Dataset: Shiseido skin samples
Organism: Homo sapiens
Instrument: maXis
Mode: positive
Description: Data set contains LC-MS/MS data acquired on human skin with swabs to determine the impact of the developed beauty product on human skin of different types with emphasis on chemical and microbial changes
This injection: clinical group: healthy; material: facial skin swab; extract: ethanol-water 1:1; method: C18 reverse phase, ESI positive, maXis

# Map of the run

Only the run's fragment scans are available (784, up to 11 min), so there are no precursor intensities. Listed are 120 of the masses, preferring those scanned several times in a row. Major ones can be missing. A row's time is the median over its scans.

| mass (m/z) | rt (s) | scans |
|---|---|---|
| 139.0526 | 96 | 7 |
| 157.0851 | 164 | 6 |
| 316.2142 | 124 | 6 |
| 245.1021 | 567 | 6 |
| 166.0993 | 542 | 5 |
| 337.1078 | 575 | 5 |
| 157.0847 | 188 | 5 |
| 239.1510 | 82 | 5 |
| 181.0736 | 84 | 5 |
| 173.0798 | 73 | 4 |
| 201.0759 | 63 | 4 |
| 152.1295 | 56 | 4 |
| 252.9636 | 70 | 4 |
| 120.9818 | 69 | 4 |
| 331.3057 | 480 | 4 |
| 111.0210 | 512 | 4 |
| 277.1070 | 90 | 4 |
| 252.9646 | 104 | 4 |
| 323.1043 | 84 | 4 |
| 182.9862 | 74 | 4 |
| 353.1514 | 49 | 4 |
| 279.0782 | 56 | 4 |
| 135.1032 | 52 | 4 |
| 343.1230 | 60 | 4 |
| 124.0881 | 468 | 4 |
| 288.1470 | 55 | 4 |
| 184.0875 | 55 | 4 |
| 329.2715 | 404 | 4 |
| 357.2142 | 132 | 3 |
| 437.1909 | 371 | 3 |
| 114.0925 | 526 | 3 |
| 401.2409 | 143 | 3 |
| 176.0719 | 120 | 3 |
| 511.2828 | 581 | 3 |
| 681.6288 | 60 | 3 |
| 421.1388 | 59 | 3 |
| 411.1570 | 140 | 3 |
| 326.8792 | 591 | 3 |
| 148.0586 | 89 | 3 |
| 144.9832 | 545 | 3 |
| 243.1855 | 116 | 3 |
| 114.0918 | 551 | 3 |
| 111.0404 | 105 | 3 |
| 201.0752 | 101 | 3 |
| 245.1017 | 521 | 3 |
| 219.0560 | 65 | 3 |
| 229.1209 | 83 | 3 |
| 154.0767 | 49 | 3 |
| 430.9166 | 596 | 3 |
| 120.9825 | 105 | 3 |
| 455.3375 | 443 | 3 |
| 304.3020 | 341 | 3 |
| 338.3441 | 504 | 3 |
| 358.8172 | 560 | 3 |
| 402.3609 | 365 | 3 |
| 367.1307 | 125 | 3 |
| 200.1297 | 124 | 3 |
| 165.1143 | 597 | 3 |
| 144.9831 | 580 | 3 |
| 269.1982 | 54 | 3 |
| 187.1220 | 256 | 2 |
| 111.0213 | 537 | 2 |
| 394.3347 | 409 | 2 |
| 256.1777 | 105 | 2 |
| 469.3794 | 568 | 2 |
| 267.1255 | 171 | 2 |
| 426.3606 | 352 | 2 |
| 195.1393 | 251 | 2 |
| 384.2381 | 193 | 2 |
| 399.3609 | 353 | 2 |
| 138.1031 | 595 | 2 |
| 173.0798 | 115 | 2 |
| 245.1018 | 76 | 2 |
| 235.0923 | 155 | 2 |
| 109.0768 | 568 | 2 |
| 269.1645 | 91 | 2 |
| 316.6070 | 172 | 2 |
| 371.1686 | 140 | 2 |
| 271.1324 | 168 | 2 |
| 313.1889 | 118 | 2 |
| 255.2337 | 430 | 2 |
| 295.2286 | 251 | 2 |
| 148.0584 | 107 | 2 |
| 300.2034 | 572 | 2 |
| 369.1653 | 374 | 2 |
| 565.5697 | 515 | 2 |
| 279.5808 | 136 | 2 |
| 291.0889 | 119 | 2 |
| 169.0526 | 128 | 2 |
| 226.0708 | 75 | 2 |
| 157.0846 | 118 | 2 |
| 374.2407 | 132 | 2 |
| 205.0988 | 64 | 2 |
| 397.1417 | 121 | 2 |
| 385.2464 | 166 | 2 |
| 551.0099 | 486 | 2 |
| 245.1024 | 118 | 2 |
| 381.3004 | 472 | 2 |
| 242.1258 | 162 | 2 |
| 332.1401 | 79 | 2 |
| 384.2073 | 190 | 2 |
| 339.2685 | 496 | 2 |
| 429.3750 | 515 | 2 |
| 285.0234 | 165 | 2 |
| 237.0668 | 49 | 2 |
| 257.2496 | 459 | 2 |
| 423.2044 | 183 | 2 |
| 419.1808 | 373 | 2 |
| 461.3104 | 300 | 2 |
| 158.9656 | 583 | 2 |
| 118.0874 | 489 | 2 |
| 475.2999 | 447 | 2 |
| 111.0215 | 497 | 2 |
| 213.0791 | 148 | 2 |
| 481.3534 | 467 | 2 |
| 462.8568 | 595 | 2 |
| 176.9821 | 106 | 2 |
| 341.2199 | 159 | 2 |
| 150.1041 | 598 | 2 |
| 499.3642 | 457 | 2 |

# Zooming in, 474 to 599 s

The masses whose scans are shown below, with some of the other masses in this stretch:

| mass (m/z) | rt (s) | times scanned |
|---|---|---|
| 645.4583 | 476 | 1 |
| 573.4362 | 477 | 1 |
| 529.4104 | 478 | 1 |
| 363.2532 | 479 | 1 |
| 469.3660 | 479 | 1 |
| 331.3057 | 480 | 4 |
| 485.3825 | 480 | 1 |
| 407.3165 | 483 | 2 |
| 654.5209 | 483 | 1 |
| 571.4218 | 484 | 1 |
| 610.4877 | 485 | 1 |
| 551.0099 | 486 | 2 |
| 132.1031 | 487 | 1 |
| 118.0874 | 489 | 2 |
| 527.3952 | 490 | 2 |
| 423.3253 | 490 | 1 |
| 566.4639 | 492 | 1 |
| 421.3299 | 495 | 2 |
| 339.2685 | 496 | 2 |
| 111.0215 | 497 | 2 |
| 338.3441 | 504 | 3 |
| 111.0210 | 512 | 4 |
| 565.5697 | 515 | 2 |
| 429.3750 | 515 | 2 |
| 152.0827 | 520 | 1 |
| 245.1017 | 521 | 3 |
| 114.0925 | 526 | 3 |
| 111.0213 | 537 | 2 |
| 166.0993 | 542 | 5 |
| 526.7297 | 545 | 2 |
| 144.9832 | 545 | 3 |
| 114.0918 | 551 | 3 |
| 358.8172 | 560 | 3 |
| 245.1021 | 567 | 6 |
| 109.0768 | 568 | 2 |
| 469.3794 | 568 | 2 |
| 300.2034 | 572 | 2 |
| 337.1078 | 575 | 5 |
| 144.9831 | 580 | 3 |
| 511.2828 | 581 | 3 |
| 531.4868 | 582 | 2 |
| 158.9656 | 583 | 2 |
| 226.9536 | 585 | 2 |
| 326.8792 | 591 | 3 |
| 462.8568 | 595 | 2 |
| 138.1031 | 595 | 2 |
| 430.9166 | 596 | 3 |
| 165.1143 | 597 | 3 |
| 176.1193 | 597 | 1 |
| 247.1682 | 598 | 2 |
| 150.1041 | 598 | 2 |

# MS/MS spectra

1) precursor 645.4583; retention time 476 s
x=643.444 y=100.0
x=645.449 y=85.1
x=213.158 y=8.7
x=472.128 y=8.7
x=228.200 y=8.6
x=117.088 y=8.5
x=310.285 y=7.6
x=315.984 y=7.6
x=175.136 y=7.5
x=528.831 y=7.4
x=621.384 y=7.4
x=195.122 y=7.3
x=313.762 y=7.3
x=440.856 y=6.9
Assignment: Tentative composition C33H66NaO10+. This ion alone may not settle the call.

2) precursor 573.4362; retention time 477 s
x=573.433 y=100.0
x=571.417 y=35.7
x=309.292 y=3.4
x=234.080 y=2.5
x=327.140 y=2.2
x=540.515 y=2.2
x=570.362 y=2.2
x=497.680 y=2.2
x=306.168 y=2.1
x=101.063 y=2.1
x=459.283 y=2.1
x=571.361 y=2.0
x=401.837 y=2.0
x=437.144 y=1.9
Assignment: Tentative composition C30H62NaO8+. This ion alone may not settle the call.

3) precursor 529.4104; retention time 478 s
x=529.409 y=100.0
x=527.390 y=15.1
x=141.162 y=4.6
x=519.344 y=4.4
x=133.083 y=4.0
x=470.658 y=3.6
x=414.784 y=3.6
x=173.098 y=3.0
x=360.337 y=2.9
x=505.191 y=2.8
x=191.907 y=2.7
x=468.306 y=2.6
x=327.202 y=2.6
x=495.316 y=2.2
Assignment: The ion is C28H58NaO7+. This ion alone may not settle the call.

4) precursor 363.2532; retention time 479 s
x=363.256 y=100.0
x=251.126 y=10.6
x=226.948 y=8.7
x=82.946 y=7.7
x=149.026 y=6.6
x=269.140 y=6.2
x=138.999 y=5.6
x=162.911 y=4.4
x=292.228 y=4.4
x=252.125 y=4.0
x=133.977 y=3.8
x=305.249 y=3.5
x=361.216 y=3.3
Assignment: The ion is C22H35O4+. A better scan would help confirm this.

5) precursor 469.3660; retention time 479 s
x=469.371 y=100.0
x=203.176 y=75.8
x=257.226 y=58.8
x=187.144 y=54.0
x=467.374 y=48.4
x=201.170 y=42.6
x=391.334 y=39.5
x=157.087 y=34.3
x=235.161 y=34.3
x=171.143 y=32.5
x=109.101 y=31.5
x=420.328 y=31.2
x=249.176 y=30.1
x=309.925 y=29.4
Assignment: Tentative composition C31H49O3+. A better scan would help confirm this. Some main peaks are unassigned, so the spectrum may be mixed.

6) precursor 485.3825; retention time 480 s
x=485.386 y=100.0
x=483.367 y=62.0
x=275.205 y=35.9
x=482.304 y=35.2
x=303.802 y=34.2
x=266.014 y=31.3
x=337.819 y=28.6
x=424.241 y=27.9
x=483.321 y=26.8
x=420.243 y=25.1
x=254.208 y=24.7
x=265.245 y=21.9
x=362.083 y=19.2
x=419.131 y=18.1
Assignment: Tentative composition C26H54NaO6+. This ion alone may not settle the call. Some main peaks are unassigned, so the spectrum may be mixed.

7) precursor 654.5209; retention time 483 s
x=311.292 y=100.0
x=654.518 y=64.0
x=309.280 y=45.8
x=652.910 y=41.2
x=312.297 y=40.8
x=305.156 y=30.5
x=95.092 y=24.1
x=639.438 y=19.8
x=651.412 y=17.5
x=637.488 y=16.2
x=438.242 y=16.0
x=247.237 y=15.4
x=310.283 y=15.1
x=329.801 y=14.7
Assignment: Tentative composition C34H72NO10+. A better scan would help confirm this. Some main peaks are unassigned, so the spectrum may be mixed.

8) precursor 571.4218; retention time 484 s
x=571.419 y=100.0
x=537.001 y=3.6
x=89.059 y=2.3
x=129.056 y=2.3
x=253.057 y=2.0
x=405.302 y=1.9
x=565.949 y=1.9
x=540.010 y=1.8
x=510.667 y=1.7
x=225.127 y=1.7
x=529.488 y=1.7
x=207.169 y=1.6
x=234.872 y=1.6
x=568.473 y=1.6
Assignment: Tentative composition C30H60NaO8+. This ion alone may not settle the call.

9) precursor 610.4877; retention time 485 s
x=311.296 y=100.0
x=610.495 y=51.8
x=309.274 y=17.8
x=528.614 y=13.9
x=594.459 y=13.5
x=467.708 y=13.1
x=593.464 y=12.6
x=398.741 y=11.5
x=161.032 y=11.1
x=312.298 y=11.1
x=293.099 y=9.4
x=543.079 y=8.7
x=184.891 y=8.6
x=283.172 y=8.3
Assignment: Tentative composition C32H68NO9+. This ion alone may not settle the call.
Peaks:
- m/z 610.495 precursor
- m/z 594.459 C31H64NO9+ (CH4 lost)
- m/z 593.464 C32H65O9+ (NH3 lost)
- m/z 311.296 C20H39O2+

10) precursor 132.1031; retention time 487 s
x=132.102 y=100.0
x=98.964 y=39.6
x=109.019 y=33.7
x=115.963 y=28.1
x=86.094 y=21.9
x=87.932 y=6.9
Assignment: Tentative composition C6H14NO2+.

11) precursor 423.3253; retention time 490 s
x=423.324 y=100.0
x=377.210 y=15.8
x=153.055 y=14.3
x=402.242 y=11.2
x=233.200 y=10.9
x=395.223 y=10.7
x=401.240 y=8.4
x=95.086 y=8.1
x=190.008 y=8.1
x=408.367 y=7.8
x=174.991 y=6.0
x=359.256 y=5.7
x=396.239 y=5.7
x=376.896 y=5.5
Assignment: Tentative composition C27H44NaO2+. This ion alone may not settle the call.

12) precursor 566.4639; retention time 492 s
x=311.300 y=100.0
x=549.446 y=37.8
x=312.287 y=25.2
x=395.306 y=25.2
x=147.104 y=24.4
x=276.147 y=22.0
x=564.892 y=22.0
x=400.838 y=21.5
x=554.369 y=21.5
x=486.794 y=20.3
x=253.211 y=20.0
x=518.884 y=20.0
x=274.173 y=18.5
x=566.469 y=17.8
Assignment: The ion is C30H64NO8+. A better scan would help confirm this. Some main peaks are unassigned, so the spectrum may be mixed.

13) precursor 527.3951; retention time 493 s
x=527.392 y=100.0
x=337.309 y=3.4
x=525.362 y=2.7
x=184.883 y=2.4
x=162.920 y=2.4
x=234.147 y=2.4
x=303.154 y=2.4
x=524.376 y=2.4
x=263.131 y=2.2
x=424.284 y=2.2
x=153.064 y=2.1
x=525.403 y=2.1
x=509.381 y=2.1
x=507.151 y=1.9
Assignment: The ion is C28H56NaO7+. This ion alone may not settle the call.

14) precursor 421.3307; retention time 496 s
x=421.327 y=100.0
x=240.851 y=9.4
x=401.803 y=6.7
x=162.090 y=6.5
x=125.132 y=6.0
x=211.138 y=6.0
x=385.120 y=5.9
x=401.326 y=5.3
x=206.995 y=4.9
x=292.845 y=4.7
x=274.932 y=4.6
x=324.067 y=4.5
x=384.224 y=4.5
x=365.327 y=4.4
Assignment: Tentative composition C24H46NaO4+. This ion alone may not settle the call.

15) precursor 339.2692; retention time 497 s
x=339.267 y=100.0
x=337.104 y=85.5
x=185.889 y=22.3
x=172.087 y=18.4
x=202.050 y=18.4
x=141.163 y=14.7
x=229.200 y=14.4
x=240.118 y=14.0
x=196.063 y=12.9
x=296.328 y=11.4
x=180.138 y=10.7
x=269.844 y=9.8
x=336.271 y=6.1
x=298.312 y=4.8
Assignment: Tentative composition C22H36NaO+. This ion alone may not settle the call. Some main peaks are unassigned, so the spectrum may be mixed.

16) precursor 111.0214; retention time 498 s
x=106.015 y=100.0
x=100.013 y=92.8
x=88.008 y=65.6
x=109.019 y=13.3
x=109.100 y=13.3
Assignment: Tentative composition C2H8O3P+. A better scan would help confirm this. Some main peaks are unassigned, so the spectrum may be mixed.

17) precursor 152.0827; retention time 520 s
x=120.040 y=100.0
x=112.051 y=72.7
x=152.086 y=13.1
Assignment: Tentative composition C7H10N3O+. A better scan would help confirm this.

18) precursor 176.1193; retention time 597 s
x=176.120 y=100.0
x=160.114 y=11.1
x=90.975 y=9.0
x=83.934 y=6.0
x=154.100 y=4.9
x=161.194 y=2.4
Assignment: Tentative composition C10H14N3+. A better scan would help confirm this.

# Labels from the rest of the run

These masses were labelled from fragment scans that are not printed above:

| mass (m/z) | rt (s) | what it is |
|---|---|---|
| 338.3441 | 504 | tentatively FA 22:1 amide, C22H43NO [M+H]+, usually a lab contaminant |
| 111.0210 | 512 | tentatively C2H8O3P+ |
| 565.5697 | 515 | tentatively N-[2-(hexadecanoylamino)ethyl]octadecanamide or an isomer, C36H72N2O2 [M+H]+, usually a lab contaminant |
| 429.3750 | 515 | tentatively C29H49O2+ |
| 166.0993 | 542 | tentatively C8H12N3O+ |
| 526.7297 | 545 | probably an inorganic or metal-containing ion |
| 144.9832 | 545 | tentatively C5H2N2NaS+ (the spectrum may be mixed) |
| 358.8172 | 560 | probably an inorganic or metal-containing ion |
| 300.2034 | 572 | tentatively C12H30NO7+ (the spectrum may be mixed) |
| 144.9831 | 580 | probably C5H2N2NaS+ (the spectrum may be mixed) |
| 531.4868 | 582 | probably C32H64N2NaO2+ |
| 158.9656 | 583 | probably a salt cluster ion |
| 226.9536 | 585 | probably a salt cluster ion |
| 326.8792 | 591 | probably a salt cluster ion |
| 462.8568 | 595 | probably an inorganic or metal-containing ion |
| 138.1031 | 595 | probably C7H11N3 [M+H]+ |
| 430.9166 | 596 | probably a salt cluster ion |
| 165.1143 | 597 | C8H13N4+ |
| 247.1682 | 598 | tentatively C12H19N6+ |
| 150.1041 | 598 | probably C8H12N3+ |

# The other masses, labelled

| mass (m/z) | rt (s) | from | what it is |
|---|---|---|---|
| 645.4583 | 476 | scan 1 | tentatively C33H66NaO10+ |
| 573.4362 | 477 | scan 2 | tentatively C30H62NaO8+ |
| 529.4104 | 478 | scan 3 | probably C28H58NaO7+ |
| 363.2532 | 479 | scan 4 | probably C22H35O4+ |
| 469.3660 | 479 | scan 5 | tentatively C31H49O3+ (the spectrum may be mixed) |
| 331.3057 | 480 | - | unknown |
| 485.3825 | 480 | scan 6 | tentatively C26H54NaO6+ (the spectrum may be mixed) |
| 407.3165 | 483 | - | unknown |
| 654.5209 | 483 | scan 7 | tentatively C34H72NO10+ (the spectrum may be mixed) |
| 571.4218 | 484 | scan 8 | tentatively C30H60NaO8+ |
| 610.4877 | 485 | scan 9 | tentatively C32H68NO9+ |
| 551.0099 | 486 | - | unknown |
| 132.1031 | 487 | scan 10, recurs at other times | tentatively C6H14NO2+ (perhaps background, or a peak's tail) |
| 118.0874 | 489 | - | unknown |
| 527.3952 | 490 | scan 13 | probably C28H56NaO7+ |
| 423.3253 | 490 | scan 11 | tentatively C27H44NaO2+ |
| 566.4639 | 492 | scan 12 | probably C30H64NO8+ (the spectrum may be mixed) |
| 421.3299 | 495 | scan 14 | tentatively C24H46NaO4+ |
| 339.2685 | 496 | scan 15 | tentatively C22H36NaO+ (the spectrum may be mixed) |
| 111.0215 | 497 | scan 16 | tentatively C2H8O3P+ (the spectrum may be mixed) |
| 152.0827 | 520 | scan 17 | tentatively C7H10N3O+ |
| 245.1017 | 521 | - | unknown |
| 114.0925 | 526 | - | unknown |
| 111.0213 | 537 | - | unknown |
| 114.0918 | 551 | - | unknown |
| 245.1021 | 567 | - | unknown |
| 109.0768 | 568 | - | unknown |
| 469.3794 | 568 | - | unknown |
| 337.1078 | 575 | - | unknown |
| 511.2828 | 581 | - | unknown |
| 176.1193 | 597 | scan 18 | tentatively C10H14N3+ |